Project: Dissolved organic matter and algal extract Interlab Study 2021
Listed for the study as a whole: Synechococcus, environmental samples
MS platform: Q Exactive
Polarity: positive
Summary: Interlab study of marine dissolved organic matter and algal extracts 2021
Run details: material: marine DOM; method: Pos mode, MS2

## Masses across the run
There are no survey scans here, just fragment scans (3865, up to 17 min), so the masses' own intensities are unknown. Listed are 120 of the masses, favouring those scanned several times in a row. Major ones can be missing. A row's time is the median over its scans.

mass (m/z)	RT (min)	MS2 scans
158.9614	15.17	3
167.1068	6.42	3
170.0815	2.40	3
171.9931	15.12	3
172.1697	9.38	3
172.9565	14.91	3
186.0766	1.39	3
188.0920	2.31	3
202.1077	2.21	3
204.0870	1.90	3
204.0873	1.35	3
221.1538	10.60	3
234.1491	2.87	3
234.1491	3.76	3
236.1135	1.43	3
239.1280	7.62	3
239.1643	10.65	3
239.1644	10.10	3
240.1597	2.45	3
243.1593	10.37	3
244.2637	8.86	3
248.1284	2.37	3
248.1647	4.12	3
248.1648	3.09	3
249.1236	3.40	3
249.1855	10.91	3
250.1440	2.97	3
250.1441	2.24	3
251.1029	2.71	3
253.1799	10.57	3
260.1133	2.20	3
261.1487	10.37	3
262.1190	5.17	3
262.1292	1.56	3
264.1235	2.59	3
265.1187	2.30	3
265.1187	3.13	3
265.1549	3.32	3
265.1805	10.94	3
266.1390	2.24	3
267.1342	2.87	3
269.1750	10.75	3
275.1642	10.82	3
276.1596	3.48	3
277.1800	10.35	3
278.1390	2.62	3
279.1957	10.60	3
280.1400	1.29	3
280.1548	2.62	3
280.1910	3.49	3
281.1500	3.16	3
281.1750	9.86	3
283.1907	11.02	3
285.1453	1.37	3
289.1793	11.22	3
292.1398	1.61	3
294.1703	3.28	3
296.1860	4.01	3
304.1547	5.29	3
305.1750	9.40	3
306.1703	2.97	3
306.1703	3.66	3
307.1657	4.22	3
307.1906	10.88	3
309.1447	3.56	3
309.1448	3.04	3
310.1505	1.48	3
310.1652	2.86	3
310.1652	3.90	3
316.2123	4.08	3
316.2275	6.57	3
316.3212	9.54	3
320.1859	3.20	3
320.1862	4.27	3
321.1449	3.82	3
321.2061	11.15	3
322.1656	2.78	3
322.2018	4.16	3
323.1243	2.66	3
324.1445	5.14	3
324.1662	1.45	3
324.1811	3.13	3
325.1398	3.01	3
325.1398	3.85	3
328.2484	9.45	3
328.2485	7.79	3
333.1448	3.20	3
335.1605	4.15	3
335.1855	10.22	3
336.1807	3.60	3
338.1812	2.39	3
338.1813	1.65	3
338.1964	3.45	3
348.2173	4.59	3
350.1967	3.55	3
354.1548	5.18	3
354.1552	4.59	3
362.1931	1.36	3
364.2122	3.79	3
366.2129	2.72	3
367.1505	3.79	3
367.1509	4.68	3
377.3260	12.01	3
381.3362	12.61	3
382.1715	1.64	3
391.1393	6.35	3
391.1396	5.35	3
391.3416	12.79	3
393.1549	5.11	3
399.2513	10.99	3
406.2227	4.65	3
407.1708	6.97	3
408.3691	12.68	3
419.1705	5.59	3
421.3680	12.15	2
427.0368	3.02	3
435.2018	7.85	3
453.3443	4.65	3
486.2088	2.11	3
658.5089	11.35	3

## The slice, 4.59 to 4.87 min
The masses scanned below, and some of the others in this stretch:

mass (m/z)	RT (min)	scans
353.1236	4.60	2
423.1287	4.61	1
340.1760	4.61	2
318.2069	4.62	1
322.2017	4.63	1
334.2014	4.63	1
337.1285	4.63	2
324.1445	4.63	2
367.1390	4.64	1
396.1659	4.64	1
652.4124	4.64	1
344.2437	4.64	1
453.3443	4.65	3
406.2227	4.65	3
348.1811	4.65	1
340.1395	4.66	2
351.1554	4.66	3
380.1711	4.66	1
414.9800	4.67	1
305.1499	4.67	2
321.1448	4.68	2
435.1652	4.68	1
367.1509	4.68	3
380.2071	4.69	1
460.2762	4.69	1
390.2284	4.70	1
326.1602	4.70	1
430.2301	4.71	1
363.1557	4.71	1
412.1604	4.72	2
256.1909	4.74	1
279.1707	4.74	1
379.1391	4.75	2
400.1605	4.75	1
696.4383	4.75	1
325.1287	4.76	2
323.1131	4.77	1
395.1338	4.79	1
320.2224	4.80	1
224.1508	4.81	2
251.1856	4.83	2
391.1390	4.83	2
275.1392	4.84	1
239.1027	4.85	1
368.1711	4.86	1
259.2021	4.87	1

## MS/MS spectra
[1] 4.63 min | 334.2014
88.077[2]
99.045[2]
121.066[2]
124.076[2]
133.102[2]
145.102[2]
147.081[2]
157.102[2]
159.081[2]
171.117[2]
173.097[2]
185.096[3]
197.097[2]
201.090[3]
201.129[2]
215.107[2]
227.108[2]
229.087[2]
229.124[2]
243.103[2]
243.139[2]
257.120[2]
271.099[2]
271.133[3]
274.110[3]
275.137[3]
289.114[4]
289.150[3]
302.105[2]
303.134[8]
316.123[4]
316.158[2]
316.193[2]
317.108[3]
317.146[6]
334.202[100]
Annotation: Tentative composition C19H28NO4+.

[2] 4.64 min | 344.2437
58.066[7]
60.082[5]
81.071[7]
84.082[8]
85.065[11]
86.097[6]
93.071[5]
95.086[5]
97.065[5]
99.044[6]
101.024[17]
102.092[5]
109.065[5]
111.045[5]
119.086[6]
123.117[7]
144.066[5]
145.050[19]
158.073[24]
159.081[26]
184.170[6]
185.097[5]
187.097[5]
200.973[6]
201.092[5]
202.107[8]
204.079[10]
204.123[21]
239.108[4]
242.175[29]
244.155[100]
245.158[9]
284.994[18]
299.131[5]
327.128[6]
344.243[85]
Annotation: Tentative composition C18H34NO5+. (p = 0.75).
Peaks: m/z 344.243 C18H34NO5+ precursor; m/z 244.155 C12H22NO4+; m/z 242.175 C13H24NO3+; m/z 204.123 C9H18NO4+; m/z 202.107 C9H16NO4+; m/z 187.097 C9H15O4+; m/z 185.097 C13H13O+; m/z 184.170 C11H22NO+; m/z 159.081 C11H11O+; m/z 158.073 C11H10O+•; m/z 145.050 C6H9O4+; m/z 144.066 C6H10NO3+; m/z 123.117 C9H15+; m/z 119.086 C9H11+; m/z 111.045 C6H7O2+; m/z 109.065 C7H9O+; m/z 102.092 C5H12NO+; m/z 101.024 C4H5O3+; m/z 99.044 C5H7O2+; m/z 97.065 C6H9O+; m/z 95.086 C7H11+; m/z 93.071 C7H9+; m/z 86.097 C5H12N+; m/z 85.065 C5H9O+; m/z 84.082 C5H10N+; m/z 81.071 C6H9+; m/z 60.082 C3H10N+; m/z 58.066 C3H8N+

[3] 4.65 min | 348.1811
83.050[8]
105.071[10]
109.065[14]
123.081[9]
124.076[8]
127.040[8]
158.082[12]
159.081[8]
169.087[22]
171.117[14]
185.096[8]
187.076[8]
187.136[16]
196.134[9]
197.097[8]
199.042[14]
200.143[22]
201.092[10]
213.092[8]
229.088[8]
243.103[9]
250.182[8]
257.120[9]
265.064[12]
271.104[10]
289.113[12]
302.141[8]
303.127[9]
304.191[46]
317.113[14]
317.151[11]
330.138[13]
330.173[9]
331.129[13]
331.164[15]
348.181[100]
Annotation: C19H26NO5+; most likely C19H25NO5 as [M+H]+. No structure assigned. (p = 0.72).
Peaks: m/z 348.181 C19H26NO5+ precursor; m/z 330.173 C19H24NO4+; m/z 304.191 C18H26NO3+; m/z 302.141 C17H20NO4+; m/z 257.120 C19H15N+•; m/z 250.182 C15H24NO2+; m/z 243.103 C15H15O3+; m/z 229.088 C14H13O3+; m/z 213.092 C14H13O2+; m/z 201.092 C13H13O2+; m/z 200.143 C14H18N+; m/z 197.097 C14H13O+; m/z 196.134 C11H18NO2+; m/z 187.136 C13H17N+•; m/z 187.076 C12H11O2+; m/z 185.096 C13H13O+; m/z 171.117 C13H15+; m/z 169.087 C9H13O3+; m/z 159.081 C11H11O+; m/z 158.082 C7H12NO3+; m/z 127.040 C6H7O3+; m/z 124.076 C7H10NO+; m/z 109.065 C7H9O+; m/z 105.071 C8H9+; m/z 83.050 C5H7O+

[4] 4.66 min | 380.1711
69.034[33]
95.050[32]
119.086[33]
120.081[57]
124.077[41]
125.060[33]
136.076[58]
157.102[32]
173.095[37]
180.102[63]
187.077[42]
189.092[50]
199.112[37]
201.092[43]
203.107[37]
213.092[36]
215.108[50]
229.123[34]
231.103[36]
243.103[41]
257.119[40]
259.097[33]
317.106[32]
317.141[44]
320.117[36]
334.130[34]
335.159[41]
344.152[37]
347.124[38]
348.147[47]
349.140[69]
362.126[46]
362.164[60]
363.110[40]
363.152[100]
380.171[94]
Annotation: Composition C19H26NO7+; not identified further. (p = 0.99).
Peaks: m/z 380.171 C19H26NO7+ precursor; m/z 348.147 C18H22NO6+; m/z 344.152 C19H22NO5+; m/z 334.130 C17H20NO6+; m/z 317.141 C18H21O5+; m/z 259.097 C15H15O4+; m/z 257.119 C16H17O3+; m/z 243.103 C15H15O3+; m/z 231.103 C14H15O3+; m/z 229.123 C15H17O2+; m/z 215.108 C14H15O2+; m/z 213.092 C14H13O2+; m/z 203.107 C13H15O2+; m/z 201.092 C13H13O2+; m/z 199.112 C14H15O+; m/z 189.092 C12H13O2+; m/z 187.077 C12H11O2+; m/z 180.102 C10H14NO2+; m/z 157.102 C12H13+; m/z 125.060 C7H9O2+; m/z 119.086 C9H11+; m/z 95.050 C6H7O+; m/z 69.034 C4H5O+

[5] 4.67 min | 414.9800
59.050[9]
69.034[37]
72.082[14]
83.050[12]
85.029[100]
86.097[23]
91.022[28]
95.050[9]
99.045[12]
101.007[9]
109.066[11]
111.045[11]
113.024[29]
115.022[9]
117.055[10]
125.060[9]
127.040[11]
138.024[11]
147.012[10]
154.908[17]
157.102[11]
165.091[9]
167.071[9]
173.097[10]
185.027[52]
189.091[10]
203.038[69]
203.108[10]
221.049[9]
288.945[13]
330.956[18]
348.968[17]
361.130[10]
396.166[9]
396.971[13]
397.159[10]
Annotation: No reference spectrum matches. No formula scored well. Neutral losses: H2O to 396.971. Low-mass fragments fit 157.102 C12H13+, 127.040 C6H7O3+, 125.060 C7H9O2+, 117.055 C5H9O3+, 113.024 C5H5O3+, 111.045 C6H7O2+, 109.066 C7H9O+, 99.045 C5H7O2+, 95.050 C6H7O+, 86.097 C5H12N+, 85.029 C4H5O2+, 83.050 C5H7O+, 72.082 C4H10N+, 69.034 C4H5O+. Often a marker: 86.097 (leucine or isoleucine immonium); isomers are possible.

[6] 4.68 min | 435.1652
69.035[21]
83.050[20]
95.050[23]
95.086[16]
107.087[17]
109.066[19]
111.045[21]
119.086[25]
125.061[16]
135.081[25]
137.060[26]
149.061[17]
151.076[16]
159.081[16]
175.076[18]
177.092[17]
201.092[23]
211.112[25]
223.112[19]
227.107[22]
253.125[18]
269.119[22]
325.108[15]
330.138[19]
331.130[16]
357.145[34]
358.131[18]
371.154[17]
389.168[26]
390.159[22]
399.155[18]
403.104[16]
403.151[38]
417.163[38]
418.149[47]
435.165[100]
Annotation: C22H27O9+; most likely C22H26O9 as [M+H]+. No structure assigned. (p = 0.95).
Peaks: m/z 435.165 C22H27O9+ precursor; m/z 325.108 C19H17O5+; m/z 269.119 C17H17O3+; m/z 253.125 C17H17O2+; m/z 227.107 C15H15O2+; m/z 223.112 C16H15O+; m/z 211.112 C15H15O+; m/z 201.092 C13H13O2+; m/z 177.092 C11H13O2+; m/z 175.076 C11H11O2+; m/z 159.081 C11H11O+; m/z 151.076 C9H11O2+; m/z 149.061 C9H9O2+; m/z 137.060 C8H9O2+; m/z 135.081 C9H11O+; m/z 125.061 C7H9O2+; m/z 119.086 C9H11+; m/z 111.045 C6H7O2+; m/z 109.066 C7H9O+; m/z 107.087 C8H11+; m/z 95.086 C7H11+; m/z 95.050 C6H7O+; m/z 83.050 C5H7O+; m/z 69.035 C4H5O+

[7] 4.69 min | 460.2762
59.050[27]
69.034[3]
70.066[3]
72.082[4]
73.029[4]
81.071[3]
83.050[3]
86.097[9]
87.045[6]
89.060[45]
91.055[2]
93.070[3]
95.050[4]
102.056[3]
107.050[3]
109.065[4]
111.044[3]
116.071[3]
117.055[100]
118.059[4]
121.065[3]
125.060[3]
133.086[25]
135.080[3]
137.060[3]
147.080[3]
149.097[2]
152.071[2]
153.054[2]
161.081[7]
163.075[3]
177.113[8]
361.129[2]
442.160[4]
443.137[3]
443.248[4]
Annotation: Tentatively COC(=O)COCCOCCOCCOCCOCCOCCOCCOCCO (C19H38O11, [M+NH4]+). (p = 0.70). Likely class: Carboxylic acids and derivatives.
Structure candidates for C19H38O11 [M+NH4]+, most likely first: COC(=O)COCCOCCOCCOCCOCCOCCOCCOCCO: 0.70; O=C(O)CCOCCOCCOCCOCCOCCOCCOCCOCCO: 0.05; other: 0.25
Peaks: m/z 177.113 C8H17O4+; m/z 161.081 C7H13O4+; m/z 117.055 C5H9O3+; m/z 95.050 C6H7O+; m/z 89.060 C4H9O2+; m/z 87.045 C4H7O2+; m/z 59.050 C3H7O+

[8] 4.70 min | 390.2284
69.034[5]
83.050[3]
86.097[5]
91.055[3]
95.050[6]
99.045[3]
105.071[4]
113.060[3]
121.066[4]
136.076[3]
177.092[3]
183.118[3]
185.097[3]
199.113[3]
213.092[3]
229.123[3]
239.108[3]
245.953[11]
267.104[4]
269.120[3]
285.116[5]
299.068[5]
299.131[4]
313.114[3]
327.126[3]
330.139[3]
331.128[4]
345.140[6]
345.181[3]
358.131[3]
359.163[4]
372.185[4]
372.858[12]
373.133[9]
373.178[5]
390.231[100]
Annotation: Tentative composition C22H32NO5+. A better scan would help confirm this.

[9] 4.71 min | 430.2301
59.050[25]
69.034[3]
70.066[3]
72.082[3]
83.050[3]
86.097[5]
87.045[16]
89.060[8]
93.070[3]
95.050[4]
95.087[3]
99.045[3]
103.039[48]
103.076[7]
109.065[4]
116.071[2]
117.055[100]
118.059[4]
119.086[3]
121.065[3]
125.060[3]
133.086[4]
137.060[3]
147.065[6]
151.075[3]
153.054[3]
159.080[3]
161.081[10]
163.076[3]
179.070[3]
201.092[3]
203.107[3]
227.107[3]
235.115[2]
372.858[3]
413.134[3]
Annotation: Tentatively COC(=O)COCCOCCOCCOCCOCCOCCOCC(=O)O (C17H32O11, [M+NH4]+). (p = 0.52).
Structure candidates for C17H32O11 [M+NH4]+, most likely first: COC(=O)COCCOCCOCCOCCOCCOCCOCC(=O)O: 0.52; other: 0.48
Peaks: m/z 161.081 C7H13O4+; m/z 147.065 C6H11O4+; m/z 117.055 C5H9O3+; m/z 103.076 C5H11O2+; m/z 103.039 C4H7O3+; m/z 89.060 C4H9O2+; m/z 87.045 C4H7O2+; m/z 59.050 C3H7O+

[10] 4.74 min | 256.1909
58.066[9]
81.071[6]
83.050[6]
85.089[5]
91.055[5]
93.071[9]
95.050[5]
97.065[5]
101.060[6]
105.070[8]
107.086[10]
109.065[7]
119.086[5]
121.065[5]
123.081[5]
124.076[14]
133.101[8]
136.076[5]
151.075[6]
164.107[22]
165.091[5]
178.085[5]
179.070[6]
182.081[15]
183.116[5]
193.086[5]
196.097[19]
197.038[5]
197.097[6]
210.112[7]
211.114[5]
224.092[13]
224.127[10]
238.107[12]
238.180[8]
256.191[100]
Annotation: Tentative composition C14H26NO3+. (p = 0.72).
Peaks: m/z 256.191 C14H26NO3+ precursor; m/z 238.180 C14H24NO2+; m/z 136.076 C8H10NO+; m/z 124.076 C7H10NO+; m/z 121.065 C8H9O+; m/z 119.086 C9H11+; m/z 109.065 C7H9O+; m/z 107.086 C8H11+; m/z 105.070 C8H9+; m/z 101.060 C5H9O2+; m/z 97.065 C6H9O+; m/z 95.050 C6H7O+; m/z 93.071 C7H9+; m/z 91.055 C7H7+; m/z 83.050 C5H7O+; m/z 81.071 C6H9+; m/z 58.066 C3H8N+

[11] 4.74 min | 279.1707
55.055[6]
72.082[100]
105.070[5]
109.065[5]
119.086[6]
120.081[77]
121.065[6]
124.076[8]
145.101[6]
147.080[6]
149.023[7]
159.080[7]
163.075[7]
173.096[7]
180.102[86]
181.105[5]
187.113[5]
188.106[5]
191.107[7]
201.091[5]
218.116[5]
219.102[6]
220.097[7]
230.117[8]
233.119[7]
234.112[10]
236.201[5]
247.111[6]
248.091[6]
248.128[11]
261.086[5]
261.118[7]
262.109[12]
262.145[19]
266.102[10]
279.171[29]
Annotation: Tentatively COC(=O)C(Cc1ccccc1)NC(=O)C(N)C(C)C or a related isomer (C15H22N2O3, [M+H]+). (p = 0.53). Likely class: Carboxylic acids and derivatives.
Peaks: m/z 279.171 C15H23N2O3+ precursor; m/z 262.145 C15H20NO3+; m/z 248.128 C14H18NO3+; m/z 234.112 C13H16NO3+; m/z 233.119 C14H17O3+; m/z 230.117 C14H16NO2+; m/z 220.097 C12H14NO3+; m/z 219.102 C13H15O3+; m/z 201.091 C13H13O2+; m/z 191.107 C12H15O2+; m/z 187.113 C13H15O+; m/z 180.102 C10H14NO2+; m/z 173.096 C12H13O+; m/z 163.075 C10H11O2+; m/z 159.080 C11H11O+; m/z 149.023 C8H5O3+; m/z 147.080 C10H11O+; m/z 124.076 C7H10NO+; m/z 121.065 C8H9O+; m/z 120.081 C8H10N+; m/z 119.086 C9H11+; m/z 109.065 C7H9O+; m/z 105.070 C8H9+; m/z 72.082 C4H10N+; m/z 55.055 C4H7+

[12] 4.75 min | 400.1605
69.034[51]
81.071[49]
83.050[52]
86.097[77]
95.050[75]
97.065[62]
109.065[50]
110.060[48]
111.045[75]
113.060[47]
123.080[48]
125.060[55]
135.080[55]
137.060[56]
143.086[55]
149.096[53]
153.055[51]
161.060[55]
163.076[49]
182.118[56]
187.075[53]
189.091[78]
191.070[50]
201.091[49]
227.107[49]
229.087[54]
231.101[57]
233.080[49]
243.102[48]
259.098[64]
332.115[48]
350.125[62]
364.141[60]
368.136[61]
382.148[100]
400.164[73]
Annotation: Tentative composition C18H26NO9+. (p = 0.85).
Peaks: m/z 400.164 C18H26NO9+ precursor; m/z 368.136 C17H22NO8+; m/z 364.141 C18H22NO7+; m/z 350.125 C17H20NO7+; m/z 332.115 C17H18NO6+; m/z 259.098 C15H15O4+; m/z 243.102 C15H15O3+; m/z 233.080 C13H13O4+; m/z 231.101 C14H15O3+; m/z 227.107 C15H15O2+; m/z 201.091 C13H13O2+; m/z 191.070 C11H11O3+; m/z 189.091 C12H13O2+; m/z 187.075 C12H11O2+; m/z 182.118 C10H16NO2+; m/z 163.076 C10H11O2+; m/z 161.060 C10H9O2+; m/z 153.055 C8H9O3+; m/z 149.096 C10H13O+; m/z 143.086 C11H11+; m/z 137.060 C8H9O2+; m/z 135.080 C9H11O+; m/z 125.060 C7H9O2+; m/z 113.060 C6H9O2+; m/z 111.045 C6H7O2+; m/z 110.060 C6H8NO+; m/z 109.065 C7H9O+; m/z 97.065 C6H9O+; m/z 95.050 C6H7O+; m/z 86.097 C5H12N+; m/z 83.050 C5H7O+; m/z 81.071 C6H9+; m/z 69.034 C4H5O+

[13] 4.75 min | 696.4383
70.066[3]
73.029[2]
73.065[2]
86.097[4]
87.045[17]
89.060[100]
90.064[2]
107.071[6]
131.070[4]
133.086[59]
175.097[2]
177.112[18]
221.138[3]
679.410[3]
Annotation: [M+NH4]+ of C30H62O16, probably HO-PEG15-OH, OCCOCCOCCOCCOCCOCCOCCOCCOCCOCCOCCOCCOCCOCCOCCO. (p = 0.87). Likely class: Organooxygen compounds.
Structure candidates for C30H62O16 [M+NH4]+, most likely first: HO-PEG15-OH, OCCOCCOCCOCCOCCOCCOCCOCCOCCOCCOCCOCCOCCOCCOCCO: 0.87; other: 0.13
Peaks: m/z 177.112 C8H17O4+ from *CCOCCOCCOCCO; m/z 107.071 C4H11O3+ from *OCCOCCO; m/z 89.060 C4H9O2+ from *CCOCCO; m/z 87.045 C4H7O2+

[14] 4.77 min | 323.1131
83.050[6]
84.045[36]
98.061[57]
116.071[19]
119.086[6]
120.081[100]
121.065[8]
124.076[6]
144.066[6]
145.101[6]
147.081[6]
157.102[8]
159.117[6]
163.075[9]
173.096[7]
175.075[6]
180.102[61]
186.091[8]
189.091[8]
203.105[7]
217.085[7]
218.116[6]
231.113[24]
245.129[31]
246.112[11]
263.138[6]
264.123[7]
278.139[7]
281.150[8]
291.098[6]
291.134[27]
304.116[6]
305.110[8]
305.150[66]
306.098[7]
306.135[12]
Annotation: Likely calcium adduct ion: CaC10H23N2O7+. (p = 0.55)

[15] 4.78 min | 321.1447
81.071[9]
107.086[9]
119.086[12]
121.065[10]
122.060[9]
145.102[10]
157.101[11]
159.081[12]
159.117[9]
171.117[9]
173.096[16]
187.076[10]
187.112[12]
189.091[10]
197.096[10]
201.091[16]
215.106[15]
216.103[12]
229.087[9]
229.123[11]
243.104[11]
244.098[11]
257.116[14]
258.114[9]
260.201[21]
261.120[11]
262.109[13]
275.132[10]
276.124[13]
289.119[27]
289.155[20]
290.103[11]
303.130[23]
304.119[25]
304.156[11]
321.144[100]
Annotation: Tentative composition C16H21N2O5+. (p = 0.81).
Peaks: m/z 321.144 C16H21N2O5+ precursor; m/z 304.119 C16H18NO5+; m/z 290.103 C15H16NO5+; m/z 289.119 C15H17N2O4+; m/z 276.124 C15H18NO4+; m/z 262.109 C14H16NO4+; m/z 258.114 C15H16NO3+; m/z 244.098 C14H14NO3+; m/z 243.104 C15H15O3+; m/z 229.123 C15H17O2+; m/z 229.087 C14H13O3+; m/z 216.103 C13H14NO2+; m/z 197.096 C14H13O+; m/z 189.091 C12H13O2+; m/z 187.112 C13H15O+; m/z 187.076 C12H11O2+; m/z 173.096 C12H13O+; m/z 171.117 C13H15+; m/z 159.117 C12H15+; m/z 159.081 C11H11O+; m/z 157.101 C12H13+; m/z 145.102 C11H13+; m/z 122.060 C7H8NO+; m/z 121.065 C8H9O+; m/z 119.086 C9H11+; m/z 107.086 C8H11+; m/z 81.071 C6H9+

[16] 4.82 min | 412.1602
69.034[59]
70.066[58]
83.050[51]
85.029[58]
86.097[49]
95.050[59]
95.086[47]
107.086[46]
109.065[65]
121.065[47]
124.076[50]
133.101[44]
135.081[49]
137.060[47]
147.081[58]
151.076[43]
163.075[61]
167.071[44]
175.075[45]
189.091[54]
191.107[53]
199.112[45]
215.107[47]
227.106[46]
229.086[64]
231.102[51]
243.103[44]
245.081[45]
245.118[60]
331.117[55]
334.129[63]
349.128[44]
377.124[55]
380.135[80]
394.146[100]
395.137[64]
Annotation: Composition C19H26NO9+; not identified further. (p = 1.00).
Peaks: m/z 395.137 C19H23O9+; m/z 380.135 C18H22NO8+; m/z 377.124 C19H21O8+; m/z 349.128 C18H21O7+; m/z 334.129 C17H20NO6+; m/z 331.117 C18H19O6+; m/z 245.118 C15H17O3+; m/z 245.081 C14H13O4+; m/z 243.103 C15H15O3+; m/z 231.102 C14H15O3+; m/z 229.086 C14H13O3+; m/z 215.107 C14H15O2+; m/z 199.112 C14H15O+; m/z 191.107 C12H15O2+; m/z 189.091 C12H13O2+; m/z 175.075 C11H11O2+; m/z 167.071 C9H11O3+; m/z 163.075 C10H11O2+; m/z 151.076 C9H11O2+; m/z 147.081 C10H11O+; m/z 137.060 C8H9O2+; m/z 135.081 C9H11O+; m/z 121.065 C8H9O+; m/z 109.065 C7H9O+; m/z 107.086 C8H11+; m/z 95.086 C7H11+; m/z 95.050 C6H7O+; m/z 85.029 C4H5O2+; m/z 83.050 C5H7O+; m/z 69.034 C4H5O+

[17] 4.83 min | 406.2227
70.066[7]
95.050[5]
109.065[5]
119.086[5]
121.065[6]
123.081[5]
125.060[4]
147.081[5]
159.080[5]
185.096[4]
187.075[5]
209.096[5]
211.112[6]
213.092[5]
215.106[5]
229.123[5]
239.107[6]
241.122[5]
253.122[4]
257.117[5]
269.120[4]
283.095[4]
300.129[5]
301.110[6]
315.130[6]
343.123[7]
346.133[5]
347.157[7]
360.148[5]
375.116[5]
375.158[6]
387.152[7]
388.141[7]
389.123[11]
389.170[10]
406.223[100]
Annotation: Composition C22H32NO6+; not identified further.

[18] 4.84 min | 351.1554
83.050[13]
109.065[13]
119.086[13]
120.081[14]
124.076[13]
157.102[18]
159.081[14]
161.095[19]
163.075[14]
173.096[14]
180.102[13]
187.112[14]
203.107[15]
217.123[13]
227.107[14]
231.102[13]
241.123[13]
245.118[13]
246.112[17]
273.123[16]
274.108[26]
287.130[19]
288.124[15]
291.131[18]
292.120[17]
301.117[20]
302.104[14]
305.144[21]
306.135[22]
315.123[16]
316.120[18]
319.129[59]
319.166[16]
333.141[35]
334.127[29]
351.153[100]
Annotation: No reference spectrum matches. No formula scored well. Neutral losses: CH4O to 319.129, H2O + NH3 to 316.120, CH3NO to 306.135. Low-mass fragments fit 157.102 C12H13+, 120.081 C8H10N+, 119.086 C9H11+, 83.050 C5H7O+. Often a marker: 120.081 (phenylalanine immonium); isomers are possible.

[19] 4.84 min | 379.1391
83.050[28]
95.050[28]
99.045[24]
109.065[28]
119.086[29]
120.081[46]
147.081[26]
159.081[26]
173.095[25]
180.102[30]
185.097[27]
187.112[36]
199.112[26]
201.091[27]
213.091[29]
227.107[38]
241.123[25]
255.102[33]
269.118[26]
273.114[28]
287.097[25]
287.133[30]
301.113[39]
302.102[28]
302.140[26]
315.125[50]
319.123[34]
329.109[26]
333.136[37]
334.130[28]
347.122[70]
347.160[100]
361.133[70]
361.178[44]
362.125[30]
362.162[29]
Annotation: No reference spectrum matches. No formula scored well. Neutral losses: CH2O2 + H2O to 315.125. Low-mass fragments fit 120.081 C8H10N+, 119.086 C9H11+, 99.045 C5H7O2+, 83.050 C5H7O+. Often a marker: 120.081 (phenylalanine immonium); isomers are possible.

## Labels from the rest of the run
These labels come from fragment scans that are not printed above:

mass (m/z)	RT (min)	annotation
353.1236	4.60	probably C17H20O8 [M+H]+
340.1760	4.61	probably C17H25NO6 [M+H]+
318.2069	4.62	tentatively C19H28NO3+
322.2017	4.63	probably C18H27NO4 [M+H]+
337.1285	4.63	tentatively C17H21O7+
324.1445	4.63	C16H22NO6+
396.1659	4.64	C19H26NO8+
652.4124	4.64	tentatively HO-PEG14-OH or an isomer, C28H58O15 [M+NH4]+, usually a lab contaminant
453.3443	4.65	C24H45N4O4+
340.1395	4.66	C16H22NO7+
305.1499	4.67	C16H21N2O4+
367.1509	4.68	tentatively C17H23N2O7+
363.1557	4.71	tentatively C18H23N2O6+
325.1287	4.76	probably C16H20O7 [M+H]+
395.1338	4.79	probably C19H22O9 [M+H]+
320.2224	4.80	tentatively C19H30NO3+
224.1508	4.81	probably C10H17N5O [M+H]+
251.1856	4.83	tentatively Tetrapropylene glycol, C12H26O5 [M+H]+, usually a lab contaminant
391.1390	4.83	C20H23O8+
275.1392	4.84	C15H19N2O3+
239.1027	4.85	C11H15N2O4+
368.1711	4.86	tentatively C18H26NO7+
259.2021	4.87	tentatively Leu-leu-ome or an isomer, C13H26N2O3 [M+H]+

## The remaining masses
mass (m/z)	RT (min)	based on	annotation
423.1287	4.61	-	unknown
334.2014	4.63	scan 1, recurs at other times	tentatively C19H28NO4+ (perhaps background, or a peak's tail)
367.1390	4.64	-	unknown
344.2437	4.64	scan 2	tentatively C18H34NO5+
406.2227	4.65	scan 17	probably C22H32NO6+
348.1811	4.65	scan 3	probably C19H25NO5 [M+H]+
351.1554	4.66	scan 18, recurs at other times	unknown (perhaps background, or a peak's tail)
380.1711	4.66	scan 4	C19H26NO7+
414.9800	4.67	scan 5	unknown
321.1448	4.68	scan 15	tentatively C16H21N2O5+
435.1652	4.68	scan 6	probably C22H26O9 [M+H]+
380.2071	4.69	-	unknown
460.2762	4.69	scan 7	tentatively COC(=O)COCCOCCOCCOCCOCCOCCOCCOCCO, C19H38O11 [M+NH4]+, usually a lab contaminant
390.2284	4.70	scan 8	tentatively C22H32NO5+
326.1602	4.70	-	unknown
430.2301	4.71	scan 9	tentatively COC(=O)COCCOCCOCCOCCOCCOCCOCC(=O)O, C17H32O11 [M+NH4]+, usually a lab contaminant
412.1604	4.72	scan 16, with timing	probably [M+NH4]+ of the molecule that gives 395.1338 (C19H22O9)
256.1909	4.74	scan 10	tentatively C14H26NO3+
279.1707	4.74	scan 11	tentatively COC(=O)C(Cc1ccccc1)NC(=O)C(N)C(C)C or an isomer, C15H22N2O3 [M+H]+
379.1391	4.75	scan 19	unknown
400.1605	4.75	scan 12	tentatively C18H26NO9+
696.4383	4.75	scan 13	likely HO-PEG15-OH, C30H62O16 [M+NH4]+, usually a lab contaminant
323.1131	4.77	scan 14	probably a calcium adduct ion

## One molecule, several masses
- At 4.79 min, 2 masses probably come from one molecule, C19H22O9: 395.1338 [M+H]+ and 412.1604 [M+NH4]+.